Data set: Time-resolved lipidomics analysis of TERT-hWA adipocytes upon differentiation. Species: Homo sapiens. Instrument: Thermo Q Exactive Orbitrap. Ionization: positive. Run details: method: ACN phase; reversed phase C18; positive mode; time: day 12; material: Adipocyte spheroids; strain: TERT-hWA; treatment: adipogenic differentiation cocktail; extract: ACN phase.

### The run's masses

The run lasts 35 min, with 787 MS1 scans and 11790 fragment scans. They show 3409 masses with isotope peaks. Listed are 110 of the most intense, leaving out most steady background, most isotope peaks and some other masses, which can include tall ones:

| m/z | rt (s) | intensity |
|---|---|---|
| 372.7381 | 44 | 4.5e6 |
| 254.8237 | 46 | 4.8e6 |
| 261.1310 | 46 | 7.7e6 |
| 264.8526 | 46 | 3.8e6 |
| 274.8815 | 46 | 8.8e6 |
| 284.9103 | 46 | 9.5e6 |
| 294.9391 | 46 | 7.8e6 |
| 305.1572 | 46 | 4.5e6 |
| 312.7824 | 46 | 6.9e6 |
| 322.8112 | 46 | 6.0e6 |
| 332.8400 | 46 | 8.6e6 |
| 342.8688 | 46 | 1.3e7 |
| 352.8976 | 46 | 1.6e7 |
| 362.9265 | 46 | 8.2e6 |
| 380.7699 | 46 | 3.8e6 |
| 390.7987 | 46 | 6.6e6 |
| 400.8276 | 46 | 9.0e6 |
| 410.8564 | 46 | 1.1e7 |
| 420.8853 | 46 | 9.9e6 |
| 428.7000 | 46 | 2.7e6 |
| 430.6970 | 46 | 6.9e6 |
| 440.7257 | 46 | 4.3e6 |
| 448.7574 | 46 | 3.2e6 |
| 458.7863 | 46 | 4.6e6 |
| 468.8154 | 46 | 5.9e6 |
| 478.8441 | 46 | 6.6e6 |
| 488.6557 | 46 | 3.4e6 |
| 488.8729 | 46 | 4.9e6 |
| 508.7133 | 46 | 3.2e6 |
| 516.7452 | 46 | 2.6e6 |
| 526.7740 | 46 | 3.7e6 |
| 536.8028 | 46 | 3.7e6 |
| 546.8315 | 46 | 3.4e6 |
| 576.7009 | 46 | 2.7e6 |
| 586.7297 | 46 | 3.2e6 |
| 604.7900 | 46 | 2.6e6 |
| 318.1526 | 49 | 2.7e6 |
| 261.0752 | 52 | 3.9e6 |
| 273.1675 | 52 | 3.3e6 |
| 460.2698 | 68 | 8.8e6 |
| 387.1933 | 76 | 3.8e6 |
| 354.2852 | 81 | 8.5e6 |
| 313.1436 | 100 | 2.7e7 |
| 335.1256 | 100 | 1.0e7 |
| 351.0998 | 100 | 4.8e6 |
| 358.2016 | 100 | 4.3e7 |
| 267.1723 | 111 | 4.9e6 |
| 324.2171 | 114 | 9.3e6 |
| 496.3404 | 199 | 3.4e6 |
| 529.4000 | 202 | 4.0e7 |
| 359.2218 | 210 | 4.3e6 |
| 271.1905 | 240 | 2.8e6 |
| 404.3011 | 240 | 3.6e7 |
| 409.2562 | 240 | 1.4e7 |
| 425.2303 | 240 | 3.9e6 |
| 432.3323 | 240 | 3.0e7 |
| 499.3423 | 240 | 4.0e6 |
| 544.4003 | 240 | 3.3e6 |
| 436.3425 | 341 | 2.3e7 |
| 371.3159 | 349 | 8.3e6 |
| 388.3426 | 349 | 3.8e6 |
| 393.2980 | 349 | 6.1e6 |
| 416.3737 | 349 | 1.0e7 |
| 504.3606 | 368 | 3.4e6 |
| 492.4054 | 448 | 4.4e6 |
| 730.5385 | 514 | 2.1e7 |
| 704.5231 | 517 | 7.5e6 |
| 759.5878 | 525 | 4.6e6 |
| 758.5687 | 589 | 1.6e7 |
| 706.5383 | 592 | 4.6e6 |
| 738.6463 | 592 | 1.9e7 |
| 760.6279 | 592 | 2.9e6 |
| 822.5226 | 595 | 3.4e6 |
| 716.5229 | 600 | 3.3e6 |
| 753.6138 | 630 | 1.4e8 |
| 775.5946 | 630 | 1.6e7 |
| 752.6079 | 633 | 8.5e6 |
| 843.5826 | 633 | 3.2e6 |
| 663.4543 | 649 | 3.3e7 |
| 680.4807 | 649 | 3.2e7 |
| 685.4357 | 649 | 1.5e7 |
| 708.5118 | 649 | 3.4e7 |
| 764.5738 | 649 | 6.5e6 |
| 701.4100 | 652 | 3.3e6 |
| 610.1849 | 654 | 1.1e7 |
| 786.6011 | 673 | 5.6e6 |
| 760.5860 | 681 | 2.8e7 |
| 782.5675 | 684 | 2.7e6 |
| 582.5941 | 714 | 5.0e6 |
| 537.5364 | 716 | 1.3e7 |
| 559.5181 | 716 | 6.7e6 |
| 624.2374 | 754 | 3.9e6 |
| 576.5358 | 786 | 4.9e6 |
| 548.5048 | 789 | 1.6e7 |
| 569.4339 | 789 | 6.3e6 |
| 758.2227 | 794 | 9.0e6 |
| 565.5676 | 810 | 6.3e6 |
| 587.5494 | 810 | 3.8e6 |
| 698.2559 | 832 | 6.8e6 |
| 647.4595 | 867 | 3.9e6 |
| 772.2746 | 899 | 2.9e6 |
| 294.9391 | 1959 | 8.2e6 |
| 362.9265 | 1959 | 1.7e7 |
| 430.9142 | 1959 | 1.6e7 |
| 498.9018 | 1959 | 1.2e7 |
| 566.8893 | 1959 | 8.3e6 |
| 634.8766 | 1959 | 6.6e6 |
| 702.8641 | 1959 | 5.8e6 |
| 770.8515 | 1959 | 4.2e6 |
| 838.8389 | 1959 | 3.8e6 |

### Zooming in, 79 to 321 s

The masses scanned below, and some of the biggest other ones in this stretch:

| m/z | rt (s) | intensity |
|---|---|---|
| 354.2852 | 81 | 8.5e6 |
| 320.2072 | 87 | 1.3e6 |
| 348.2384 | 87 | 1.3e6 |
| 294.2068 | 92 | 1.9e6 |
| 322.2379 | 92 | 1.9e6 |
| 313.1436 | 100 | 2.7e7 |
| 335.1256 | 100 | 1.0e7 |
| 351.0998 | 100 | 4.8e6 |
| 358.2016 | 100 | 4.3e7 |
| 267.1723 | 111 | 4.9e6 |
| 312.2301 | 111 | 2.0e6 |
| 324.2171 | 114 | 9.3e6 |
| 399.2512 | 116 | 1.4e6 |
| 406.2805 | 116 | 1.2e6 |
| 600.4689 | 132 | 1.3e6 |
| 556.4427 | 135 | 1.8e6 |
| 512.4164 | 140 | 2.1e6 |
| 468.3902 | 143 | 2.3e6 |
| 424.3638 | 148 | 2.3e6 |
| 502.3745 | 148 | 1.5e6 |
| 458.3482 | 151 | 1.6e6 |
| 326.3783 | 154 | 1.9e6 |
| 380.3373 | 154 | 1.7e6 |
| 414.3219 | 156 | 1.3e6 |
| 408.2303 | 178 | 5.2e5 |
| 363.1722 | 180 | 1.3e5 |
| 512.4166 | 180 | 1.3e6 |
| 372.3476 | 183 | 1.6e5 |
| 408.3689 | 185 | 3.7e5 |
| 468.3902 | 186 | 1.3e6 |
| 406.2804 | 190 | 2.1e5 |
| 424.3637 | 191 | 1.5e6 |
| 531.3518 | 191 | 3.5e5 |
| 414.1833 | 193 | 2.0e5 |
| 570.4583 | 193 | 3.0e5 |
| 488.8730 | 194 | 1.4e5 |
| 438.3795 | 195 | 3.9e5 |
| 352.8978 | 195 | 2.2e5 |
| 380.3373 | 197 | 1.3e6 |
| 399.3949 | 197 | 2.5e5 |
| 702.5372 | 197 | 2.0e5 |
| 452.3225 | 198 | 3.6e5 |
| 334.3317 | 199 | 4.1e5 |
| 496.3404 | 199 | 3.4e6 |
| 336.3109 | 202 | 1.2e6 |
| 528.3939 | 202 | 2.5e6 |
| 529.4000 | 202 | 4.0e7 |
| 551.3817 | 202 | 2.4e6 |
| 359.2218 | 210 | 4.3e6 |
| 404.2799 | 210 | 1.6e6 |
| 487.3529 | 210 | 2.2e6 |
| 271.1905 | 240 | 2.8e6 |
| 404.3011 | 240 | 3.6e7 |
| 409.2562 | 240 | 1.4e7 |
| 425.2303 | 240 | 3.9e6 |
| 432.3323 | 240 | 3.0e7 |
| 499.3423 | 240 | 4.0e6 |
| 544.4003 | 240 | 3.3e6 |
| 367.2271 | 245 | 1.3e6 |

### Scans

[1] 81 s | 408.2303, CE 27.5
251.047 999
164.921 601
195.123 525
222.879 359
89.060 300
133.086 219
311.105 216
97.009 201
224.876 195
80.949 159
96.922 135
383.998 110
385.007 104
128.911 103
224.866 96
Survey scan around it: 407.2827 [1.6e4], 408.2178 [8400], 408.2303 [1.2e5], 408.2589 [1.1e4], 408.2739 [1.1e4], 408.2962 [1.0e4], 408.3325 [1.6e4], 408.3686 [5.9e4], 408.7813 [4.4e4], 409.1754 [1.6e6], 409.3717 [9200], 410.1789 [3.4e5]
By mass alone: 133.086 C6H13O3+, 89.060 C4H9O2+. The spectrum may be mixed.

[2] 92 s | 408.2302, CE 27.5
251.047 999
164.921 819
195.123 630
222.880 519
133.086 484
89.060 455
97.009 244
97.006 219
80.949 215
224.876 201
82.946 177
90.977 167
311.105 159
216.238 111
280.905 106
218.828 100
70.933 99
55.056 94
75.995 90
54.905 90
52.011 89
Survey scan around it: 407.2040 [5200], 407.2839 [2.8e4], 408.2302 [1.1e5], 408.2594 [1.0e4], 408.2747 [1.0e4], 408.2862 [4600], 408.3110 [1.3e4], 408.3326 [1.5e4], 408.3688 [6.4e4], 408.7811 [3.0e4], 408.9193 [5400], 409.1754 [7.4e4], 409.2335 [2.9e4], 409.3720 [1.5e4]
By mass alone: 133.086 C6H13O3+, 89.060 C4H9O2+. The spectrum may be mixed.

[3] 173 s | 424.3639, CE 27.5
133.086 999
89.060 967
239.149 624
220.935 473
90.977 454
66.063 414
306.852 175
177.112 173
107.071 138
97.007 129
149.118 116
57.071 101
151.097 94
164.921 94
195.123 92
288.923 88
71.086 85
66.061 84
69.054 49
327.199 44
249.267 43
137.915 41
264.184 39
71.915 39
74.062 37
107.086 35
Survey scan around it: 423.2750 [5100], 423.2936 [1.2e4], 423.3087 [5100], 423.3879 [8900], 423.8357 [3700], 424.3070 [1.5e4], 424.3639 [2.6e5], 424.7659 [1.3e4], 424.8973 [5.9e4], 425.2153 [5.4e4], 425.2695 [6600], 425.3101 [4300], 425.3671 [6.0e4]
[M+NH4]+ of C22H46O6; a weak lead is Laureth-5, CCCCCCCCCCCCOCCOCCOCCOCCOCCO or something close to it. Class: Organooxygen compounds.
Assigned peaks: m/z 57.071 C4H9+; m/z 71.086 C5H11+; m/z 107.071 C4H11O3+; m/z 149.118 C7H17O3+; m/z 151.097 C6H15O4+; m/z 195.123 C8H19O5+; m/z 239.149 C10H23O6+ (loss of C12H27N)

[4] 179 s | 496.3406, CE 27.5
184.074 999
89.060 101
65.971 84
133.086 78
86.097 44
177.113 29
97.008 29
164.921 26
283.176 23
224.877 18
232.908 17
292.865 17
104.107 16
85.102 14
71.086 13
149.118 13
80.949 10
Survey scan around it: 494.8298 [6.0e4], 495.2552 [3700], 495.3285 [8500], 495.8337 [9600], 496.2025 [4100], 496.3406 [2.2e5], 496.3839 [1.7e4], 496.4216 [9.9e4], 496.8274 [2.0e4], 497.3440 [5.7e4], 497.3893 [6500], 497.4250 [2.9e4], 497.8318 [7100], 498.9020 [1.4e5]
Ion formula C24H51NO7P+; adduct and structure open. Class: Glycerophospholipids.
Assigned peaks: m/z 86.097 C5H12N+; m/z 184.074 C5H15NO4P+

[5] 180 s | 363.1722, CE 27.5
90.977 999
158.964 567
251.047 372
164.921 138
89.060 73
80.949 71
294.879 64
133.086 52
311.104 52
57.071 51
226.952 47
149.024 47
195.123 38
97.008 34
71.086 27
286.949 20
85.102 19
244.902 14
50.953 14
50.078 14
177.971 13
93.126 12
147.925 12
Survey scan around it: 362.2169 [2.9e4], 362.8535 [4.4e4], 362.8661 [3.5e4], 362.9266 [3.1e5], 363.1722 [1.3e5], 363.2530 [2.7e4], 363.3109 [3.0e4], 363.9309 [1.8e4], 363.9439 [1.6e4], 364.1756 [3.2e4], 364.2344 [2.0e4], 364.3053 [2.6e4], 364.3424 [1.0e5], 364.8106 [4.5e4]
Ion formula probably C20H28O4P+. Much of the strong signal is not assigned to this ion. The spectrum may be mixed.

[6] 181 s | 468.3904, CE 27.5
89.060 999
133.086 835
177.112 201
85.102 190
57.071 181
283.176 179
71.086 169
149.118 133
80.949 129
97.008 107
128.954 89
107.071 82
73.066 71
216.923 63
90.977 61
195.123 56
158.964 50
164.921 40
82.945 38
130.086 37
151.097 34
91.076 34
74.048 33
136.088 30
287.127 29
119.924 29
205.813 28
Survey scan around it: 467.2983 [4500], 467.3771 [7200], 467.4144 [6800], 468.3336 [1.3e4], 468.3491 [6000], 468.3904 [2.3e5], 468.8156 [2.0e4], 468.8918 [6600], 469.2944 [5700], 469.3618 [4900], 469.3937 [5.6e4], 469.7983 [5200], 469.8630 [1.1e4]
Likely formula C24H50O7 ([M+NH4]+, ion C24H54NO7+). Class: Organooxygen compounds.
Assigned peaks: m/z 57.071 C4H9+; m/z 71.086 C5H11+; m/z 73.066 C4H9O+; m/z 85.102 C6H13+; m/z 107.071 C4H11O3+; m/z 149.118 C7H17O3+; m/z 195.123 C8H19O5+; m/z 283.176 C12H27O7+ (loss of C12H27N)
Ranked candidates for C24H50O7 [M+NH4]+: Hexaethylene glycol monododecyl ether, CCCCCCCCCCCCOCCOCCOCCOCCOCCOCCO (52%); not listed (48%)

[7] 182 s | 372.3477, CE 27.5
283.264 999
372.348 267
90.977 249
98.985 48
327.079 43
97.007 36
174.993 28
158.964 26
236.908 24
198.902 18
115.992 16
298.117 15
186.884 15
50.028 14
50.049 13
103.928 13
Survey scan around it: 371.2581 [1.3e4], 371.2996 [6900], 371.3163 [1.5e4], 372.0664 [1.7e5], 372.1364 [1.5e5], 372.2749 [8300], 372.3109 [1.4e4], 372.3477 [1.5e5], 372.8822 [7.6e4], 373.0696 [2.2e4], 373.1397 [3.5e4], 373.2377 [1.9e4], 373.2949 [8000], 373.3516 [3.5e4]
Likely 2-hexadecanoyloxyethyl-(2-hydroxyethyl)-dimethylazanium, CCCCCCCCCCCCCCCC(=O)OCC[N+](C)(C)CCO or a close isomer (C22H46NO3, [M]+). The spectrum may be mixed.
Assigned peaks: m/z 283.264 C18H35O2+ (loss of C4H11NO); m/z 372.348 C22H46NO3+ (precursor)

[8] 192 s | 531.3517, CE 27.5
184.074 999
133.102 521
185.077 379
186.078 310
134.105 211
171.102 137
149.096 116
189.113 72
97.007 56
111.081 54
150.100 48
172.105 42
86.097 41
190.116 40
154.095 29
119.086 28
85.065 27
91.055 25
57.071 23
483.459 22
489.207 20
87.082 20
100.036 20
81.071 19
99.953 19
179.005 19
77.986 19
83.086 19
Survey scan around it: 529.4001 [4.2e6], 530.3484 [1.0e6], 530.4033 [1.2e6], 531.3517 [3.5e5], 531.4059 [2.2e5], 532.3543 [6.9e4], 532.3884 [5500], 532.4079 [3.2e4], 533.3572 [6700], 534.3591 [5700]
By mass alone: 171.102 C9H15O3+, 149.096 C10H13O+, 133.102 C10H13+, 111.081 C7H11O+.

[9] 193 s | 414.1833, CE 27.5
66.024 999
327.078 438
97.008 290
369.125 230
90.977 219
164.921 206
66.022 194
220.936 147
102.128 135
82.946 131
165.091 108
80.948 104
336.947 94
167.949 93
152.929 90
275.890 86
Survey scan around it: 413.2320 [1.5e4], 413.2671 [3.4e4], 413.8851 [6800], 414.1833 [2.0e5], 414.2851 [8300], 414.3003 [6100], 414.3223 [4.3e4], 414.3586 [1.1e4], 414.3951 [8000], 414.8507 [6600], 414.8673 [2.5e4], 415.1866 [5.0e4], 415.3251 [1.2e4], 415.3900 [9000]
Neutral losses: C2H7N to 369.125. By mass alone: 102.128 C6H16N+.

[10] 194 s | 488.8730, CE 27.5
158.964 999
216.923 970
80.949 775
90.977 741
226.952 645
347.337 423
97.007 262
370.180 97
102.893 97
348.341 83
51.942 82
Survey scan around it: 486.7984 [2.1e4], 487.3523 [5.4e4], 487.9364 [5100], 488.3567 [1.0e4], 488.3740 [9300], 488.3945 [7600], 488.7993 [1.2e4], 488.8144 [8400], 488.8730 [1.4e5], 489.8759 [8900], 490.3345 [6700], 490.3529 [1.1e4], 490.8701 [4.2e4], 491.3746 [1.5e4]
Reads as inorganic or metal-containing ion.

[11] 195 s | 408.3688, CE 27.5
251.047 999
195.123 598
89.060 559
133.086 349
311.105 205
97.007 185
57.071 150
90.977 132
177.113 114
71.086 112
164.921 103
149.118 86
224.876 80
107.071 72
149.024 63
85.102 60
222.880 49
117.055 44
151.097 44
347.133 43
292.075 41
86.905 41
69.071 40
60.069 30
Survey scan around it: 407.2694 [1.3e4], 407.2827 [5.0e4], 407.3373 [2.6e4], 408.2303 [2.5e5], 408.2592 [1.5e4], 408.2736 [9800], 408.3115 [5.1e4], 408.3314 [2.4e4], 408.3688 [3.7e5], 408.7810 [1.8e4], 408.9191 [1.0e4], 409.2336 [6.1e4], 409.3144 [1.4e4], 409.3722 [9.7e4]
Ion formula probably C22H50NO5+. The spectrum may be mixed.
Assigned peaks: m/z 57.071 C4H9+; m/z 69.071 C5H9+; m/z 71.086 C5H11+; m/z 85.102 C6H13+; m/z 107.071 C4H11O3+; m/z 117.055 C5H9O3+; m/z 149.118 C7H17O3+; m/z 151.097 C6H15O4+; m/z 195.123 C8H19O5+
Ranked candidates for C22H46O5 [M+NH4]+: 2-[2-[2-(2-tetradecoxyethoxy)ethoxy]ethoxy]ethanol, CCCCCCCCCCCCCCOCCOCCOCCOCCO (39%); CCCCCCCCCCCCC(C)OCCOCCOCCOCCO (in silico) (3%); not listed (58%)

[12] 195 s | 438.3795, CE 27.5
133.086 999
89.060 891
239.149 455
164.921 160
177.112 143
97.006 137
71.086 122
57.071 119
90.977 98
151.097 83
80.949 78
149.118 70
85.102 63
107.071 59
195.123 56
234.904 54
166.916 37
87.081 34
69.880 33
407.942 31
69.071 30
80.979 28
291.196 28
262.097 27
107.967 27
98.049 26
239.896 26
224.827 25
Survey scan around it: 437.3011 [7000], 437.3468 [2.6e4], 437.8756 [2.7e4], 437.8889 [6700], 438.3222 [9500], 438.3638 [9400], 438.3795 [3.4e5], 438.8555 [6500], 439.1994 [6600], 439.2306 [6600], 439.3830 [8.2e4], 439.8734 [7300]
Likely formula C23H48O6 ([M+NH4]+, ion C23H52NO6+). Class: Organooxygen compounds.
Assigned peaks: m/z 57.071 C4H9+; m/z 71.086 C5H11+; m/z 85.102 C6H13+; m/z 107.071 C4H11O3+; m/z 149.118 C7H17O3+; m/z 151.097 C6H15O4+; m/z 195.123 C8H19O5+; m/z 239.149 C10H23O6+ (loss of C13H29N)
Ranked candidates for C23H48O6 [M+NH4]+: 2-[2-[2-[2-(2-tridecoxyethoxy)ethoxy]ethoxy]ethoxy]ethanol, CCCCCCCCCCCCCOCCOCCOCCOCCOCCO (15%); CCCCCCCCCCCC(C)OCCOCCOCCOCCOCCO (in silico) (8%); not listed (77%)

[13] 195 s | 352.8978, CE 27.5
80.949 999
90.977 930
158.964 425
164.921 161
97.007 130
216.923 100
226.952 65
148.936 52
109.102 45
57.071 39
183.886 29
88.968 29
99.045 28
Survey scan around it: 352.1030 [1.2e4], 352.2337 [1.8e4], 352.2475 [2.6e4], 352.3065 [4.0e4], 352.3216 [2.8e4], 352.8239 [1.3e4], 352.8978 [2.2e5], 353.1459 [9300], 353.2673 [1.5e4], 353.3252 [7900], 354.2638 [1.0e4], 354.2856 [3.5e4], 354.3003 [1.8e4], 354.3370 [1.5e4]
Reads as inorganic or metal-containing ion.

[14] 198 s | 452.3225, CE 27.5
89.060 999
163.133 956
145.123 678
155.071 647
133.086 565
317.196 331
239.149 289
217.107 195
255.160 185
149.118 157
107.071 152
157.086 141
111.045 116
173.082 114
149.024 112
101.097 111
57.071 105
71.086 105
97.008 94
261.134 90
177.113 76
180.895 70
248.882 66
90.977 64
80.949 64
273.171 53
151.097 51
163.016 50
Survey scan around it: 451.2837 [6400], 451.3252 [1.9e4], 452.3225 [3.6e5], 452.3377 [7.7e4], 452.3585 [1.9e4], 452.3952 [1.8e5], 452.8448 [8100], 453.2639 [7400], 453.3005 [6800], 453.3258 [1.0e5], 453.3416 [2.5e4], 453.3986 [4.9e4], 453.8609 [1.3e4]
Likely Bis[2-(2-butoxyethoxy)ethyl] hexandioate, CCCCOCCOCCOC(=O)CCCCC(=O)OCCOCCOCCCC (C22H42O8, [M+NH4]+).
Assigned peaks: m/z 57.071 C4H9+; m/z 71.086 C5H11+; m/z 89.060 C4H9O2+; m/z 101.097 C6H13O+; m/z 107.071 C4H11O3+; m/z 111.045 C6H7O2+; m/z 133.086 C6H13O3+; m/z 145.123 C8H17O2+; m/z 149.024 C8H5O3+; m/z 149.118 C7H17O3+; m/z 151.097 C6H15O4+; m/z 155.071 C8H11O3+; m/z 157.086 C8H13O3+; m/z 163.133 C8H19O3+; m/z 173.082 C8H13O4+; m/z 177.113 C8H17O4+; m/z 217.107 C10H17O5+; m/z 239.149 C10H23O6+
Ranked candidates for C22H42O8 [M+NH4]+: Bis[2-(2-butoxyethoxy)ethyl] hexandioate, CCCCOCCOCCOC(=O)CCCCC(=O)OCCOCCOCCCC (71%); not listed (29%)

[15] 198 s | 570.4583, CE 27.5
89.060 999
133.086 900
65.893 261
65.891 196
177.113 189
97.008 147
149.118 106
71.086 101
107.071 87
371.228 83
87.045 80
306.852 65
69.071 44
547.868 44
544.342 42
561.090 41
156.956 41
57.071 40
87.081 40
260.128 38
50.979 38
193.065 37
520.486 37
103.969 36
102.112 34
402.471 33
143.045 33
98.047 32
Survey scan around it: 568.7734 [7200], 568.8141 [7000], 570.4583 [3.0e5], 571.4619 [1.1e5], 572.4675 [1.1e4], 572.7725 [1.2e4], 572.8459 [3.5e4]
Likely formula C29H60O9 ([M+NH4]+, ion C29H64NO9+). Class: Organooxygen compounds. This scan alone may not settle the call.
Assigned peaks: m/z 69.071 C5H9+; m/z 71.086 C5H11+; m/z 87.045 C4H7O2+; m/z 89.060 C4H9O2+; m/z 107.071 C4H11O3+; m/z 133.086 C6H13O3+; m/z 149.118 C7H17O3+; m/z 177.113 C8H17O4+; m/z 371.228 C16H35O9+ (loss of C13H29N)
Ranked candidates for C29H60O9 [M+NH4]+: CCCCCCCCCCCCCOCCOCCOCCOCCOCCOCCOCCOCCO (43%); CC(C)CCCCCCCCCCOCCOCCOCCOCCOCCOCCOCCOCCO (6%); not listed (51%)

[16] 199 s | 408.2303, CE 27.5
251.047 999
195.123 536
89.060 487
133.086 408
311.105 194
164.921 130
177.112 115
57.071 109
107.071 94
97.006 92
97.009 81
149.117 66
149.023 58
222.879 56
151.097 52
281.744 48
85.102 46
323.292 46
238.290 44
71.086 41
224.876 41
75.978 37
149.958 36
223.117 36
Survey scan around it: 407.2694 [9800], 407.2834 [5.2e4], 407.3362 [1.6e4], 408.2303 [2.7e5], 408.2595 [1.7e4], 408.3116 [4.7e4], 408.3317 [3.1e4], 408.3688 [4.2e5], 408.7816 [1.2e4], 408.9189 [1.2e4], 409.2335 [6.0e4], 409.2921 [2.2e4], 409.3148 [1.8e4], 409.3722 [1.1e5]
By mass alone: 151.097 C6H15O4+, 149.117 C7H17O3+, 149.023 C8H5O3+, 133.086 C6H13O3+, 107.071 C4H11O3+, 89.060 C4H9O2+. The spectrum may be mixed.

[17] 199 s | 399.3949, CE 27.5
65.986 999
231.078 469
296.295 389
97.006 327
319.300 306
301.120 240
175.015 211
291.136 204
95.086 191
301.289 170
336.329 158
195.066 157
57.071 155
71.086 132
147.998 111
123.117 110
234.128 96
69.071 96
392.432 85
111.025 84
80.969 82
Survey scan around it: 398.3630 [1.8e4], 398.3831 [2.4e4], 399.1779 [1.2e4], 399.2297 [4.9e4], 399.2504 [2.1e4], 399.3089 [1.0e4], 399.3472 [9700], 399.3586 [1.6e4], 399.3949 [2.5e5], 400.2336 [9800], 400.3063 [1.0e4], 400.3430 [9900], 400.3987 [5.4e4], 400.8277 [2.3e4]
By mass alone: 123.117 C9H15+, 95.086 C7H11+.

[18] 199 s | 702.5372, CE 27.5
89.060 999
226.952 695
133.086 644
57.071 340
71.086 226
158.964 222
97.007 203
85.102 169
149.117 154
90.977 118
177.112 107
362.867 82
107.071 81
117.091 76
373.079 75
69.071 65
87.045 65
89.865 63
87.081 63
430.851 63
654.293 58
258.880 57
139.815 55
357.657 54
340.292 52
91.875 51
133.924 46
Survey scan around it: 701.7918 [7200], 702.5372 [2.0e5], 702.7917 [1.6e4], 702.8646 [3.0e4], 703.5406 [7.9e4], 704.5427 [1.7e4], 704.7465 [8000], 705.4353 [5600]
[M+NH4]+ of C35H72O12; a weak lead is CCCCCCCCCCCCCOCCOCCOCCOCCOCCOCCOCCOCCOCCOCCOCCO or something close to it. Class: Organooxygen compounds.
Assigned peaks: m/z 57.071 C4H9+; m/z 69.071 C5H9+; m/z 71.086 C5H11+; m/z 85.102 C6H13+; m/z 87.045 C4H7O2+; m/z 87.081 C5H11O+; m/z 89.060 C4H9O2+; m/z 107.071 C4H11O3+; m/z 117.091 C6H13O2+; m/z 133.086 C6H13O3+; m/z 149.117 C7H17O3+; m/z 177.112 C8H17O4+

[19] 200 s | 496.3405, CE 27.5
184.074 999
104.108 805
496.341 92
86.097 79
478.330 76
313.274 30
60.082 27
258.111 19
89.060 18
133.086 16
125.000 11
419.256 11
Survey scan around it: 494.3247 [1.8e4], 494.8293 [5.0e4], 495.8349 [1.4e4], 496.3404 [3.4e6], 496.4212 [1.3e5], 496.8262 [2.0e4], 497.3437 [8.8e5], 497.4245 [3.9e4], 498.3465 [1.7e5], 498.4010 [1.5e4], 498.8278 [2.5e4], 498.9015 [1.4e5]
[M+H]+ of LPC 16:0, C24H50NO7P (rule-based lipid annotation).
Assigned peaks: m/z 86.097 C5H12N+; m/z 104.108 C5H14NO+; m/z 184.074 C5H15NO4P+; m/z 478.330 C24H49NO6P+ (loss of H2O); m/z 496.341 C24H51NO7P+ (precursor)

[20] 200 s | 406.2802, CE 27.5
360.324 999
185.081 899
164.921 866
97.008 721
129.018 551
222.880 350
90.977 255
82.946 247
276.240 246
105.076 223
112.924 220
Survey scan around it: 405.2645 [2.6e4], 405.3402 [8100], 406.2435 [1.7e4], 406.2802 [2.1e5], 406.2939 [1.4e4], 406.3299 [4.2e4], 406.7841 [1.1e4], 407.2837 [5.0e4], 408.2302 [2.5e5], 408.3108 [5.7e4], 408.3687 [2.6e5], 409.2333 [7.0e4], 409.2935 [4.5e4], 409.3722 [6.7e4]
Ion formula probably C20H40NO7+. This spectrum alone may not be enough to confirm it. Much of the strong signal is not assigned to this ion.

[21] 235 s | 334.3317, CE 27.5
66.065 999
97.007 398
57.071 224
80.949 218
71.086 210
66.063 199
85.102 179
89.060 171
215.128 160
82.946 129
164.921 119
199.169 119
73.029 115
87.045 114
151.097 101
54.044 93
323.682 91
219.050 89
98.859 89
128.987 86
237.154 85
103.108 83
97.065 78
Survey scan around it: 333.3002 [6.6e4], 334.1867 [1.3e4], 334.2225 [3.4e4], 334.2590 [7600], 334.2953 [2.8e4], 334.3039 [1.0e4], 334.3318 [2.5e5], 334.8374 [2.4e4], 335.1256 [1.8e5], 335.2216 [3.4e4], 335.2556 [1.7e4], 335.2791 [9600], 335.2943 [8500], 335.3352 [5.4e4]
Ion formula probably C19H44NO3+. This scan alone may not settle the call. Much of the strong signal is not assigned to this ion.

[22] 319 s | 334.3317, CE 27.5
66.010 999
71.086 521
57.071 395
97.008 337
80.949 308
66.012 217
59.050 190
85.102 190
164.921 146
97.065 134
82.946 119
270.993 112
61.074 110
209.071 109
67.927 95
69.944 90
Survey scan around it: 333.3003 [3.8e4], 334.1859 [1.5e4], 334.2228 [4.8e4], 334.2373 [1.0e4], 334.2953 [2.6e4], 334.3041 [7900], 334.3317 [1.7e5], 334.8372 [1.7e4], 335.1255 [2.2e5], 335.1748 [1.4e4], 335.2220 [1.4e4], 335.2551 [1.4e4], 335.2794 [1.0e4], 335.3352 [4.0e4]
Ion formula C19H44NO3+; adduct and structure open. Another ion of the same compound would help confirm this.

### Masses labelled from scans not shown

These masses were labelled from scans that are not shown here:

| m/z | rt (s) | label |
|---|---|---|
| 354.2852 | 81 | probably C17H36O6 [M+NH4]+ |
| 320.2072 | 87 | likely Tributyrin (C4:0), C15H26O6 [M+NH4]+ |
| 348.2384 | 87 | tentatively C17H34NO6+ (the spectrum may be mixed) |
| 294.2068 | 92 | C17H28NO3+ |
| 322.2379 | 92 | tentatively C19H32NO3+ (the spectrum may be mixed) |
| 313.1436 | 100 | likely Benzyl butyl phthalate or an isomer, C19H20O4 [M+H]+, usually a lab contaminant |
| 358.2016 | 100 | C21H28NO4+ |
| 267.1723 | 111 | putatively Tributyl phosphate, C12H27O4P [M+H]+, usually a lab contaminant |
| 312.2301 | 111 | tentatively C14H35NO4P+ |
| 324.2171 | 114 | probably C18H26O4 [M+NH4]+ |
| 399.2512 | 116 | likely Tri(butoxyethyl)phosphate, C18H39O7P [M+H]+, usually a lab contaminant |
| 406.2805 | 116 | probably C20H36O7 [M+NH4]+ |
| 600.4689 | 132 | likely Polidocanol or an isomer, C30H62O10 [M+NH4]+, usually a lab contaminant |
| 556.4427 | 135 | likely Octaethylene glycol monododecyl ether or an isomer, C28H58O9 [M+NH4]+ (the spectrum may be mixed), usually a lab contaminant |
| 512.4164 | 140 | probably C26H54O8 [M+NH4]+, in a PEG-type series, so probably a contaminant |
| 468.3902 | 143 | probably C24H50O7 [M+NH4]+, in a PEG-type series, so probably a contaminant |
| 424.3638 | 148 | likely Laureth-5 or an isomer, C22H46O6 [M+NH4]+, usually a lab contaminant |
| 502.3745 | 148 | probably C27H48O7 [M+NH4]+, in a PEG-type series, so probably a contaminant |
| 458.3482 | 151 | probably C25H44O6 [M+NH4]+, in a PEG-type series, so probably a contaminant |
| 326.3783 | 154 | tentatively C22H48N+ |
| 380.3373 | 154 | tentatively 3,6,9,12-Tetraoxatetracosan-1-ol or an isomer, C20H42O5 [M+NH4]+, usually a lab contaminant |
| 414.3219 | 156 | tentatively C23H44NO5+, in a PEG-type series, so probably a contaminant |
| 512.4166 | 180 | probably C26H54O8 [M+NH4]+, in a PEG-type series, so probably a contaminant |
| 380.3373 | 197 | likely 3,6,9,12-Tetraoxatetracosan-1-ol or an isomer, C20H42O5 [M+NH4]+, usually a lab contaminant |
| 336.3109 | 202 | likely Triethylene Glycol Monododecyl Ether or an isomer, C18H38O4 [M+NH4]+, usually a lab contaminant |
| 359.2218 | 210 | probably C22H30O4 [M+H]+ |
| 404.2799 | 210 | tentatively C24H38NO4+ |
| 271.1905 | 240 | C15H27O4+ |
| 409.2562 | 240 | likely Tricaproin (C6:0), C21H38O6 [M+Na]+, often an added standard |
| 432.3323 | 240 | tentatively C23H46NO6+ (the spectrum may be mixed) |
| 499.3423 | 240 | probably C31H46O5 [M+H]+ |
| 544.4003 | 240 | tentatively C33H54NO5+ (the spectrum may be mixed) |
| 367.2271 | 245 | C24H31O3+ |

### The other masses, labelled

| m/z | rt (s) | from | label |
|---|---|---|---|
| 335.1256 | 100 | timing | probably [M+Na]+ of the molecule that gives 313.1436 (likely Benzyl butyl phthalate or an isomer), usually a lab contaminant |
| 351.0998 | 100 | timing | probably [M+K]+ of the molecule that gives 313.1436 (likely Benzyl butyl phthalate or an isomer), usually a lab contaminant |
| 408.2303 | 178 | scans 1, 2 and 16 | unknown |
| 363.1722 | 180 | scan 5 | tentatively C20H28O4P+ (the spectrum may be mixed) |
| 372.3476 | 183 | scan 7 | likely 2-hexadecanoyloxyethyl-(2-hydroxyethyl)-dimethylazanium or an isomer, C22H46NO3 [M]+ (the spectrum may be mixed) |
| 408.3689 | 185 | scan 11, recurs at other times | tentatively C22H50NO5+ (the spectrum may be mixed) (perhaps background, or a peak's tail) |
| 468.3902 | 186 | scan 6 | probably C24H50O7 [M+NH4]+, in a PEG-type series, so probably a contaminant |
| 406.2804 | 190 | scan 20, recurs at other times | tentatively C20H40NO7+ (the spectrum may be mixed) (perhaps background, or a peak's tail) |
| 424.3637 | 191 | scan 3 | tentatively Laureth-5 or an isomer, C22H46O6 [M+NH4]+, usually a lab contaminant |
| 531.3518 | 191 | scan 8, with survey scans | probably an isotope peak of 530.3486 |
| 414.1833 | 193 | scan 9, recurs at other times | unknown (perhaps background, or a peak's tail) |
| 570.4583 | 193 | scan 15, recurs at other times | probably C29H60O9 [M+NH4]+ (perhaps background, or a peak's tail) |
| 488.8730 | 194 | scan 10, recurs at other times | probably an inorganic or metal-containing ion (perhaps background, or a peak's tail) |
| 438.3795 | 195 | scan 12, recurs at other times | probably C23H48O6 [M+NH4]+ (perhaps background, or a peak's tail) |
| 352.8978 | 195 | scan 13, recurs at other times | probably an inorganic or metal-containing ion (perhaps background, or a peak's tail) |
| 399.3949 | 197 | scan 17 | unknown |
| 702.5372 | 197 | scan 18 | tentatively CCCCCCCCCCCCCOCCOCCOCCOCCOCCOCCOCCOCCOCCOCCOCCO or an isomer, C35H72O12 [M+NH4]+, usually a lab contaminant |
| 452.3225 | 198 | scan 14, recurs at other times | likely Bis[2-(2-butoxyethoxy)ethyl] hexandioate, C22H42O8 [M+NH4]+, usually a lab contaminant (perhaps background, or a peak's tail) |
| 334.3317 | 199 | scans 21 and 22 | tentatively C19H44NO3+ (the spectrum may be mixed) |
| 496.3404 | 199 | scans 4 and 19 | LPC 16:0, C24H50NO7P [M+H]+ |
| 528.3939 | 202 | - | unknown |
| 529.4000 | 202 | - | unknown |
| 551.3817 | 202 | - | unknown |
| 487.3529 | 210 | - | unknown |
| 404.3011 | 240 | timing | probably [M+NH4]+ of the molecule that gives 409.2562 (likely Tricaproin (C6:0)), often an added standard |
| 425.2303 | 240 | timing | probably [M+K]+ of the molecule that gives 409.2562 (likely Tricaproin (C6:0)), often an added standard |

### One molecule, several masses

- At 100 s, 3 masses probably come from one molecule, likely Benzyl butyl phthalate or an isomer (C19H20O4), usually a lab contaminant: 313.1436 [M+H]+, 335.1256 [M+Na]+ and 351.0998 [M+K]+.
- At 240 s, 3 masses probably come from one molecule, likely Tricaproin (C6:0) (C21H38O6), often an added standard: 409.2562 [M+Na]+, 404.3011 [M+NH4]+ and 425.2303 [M+K]+.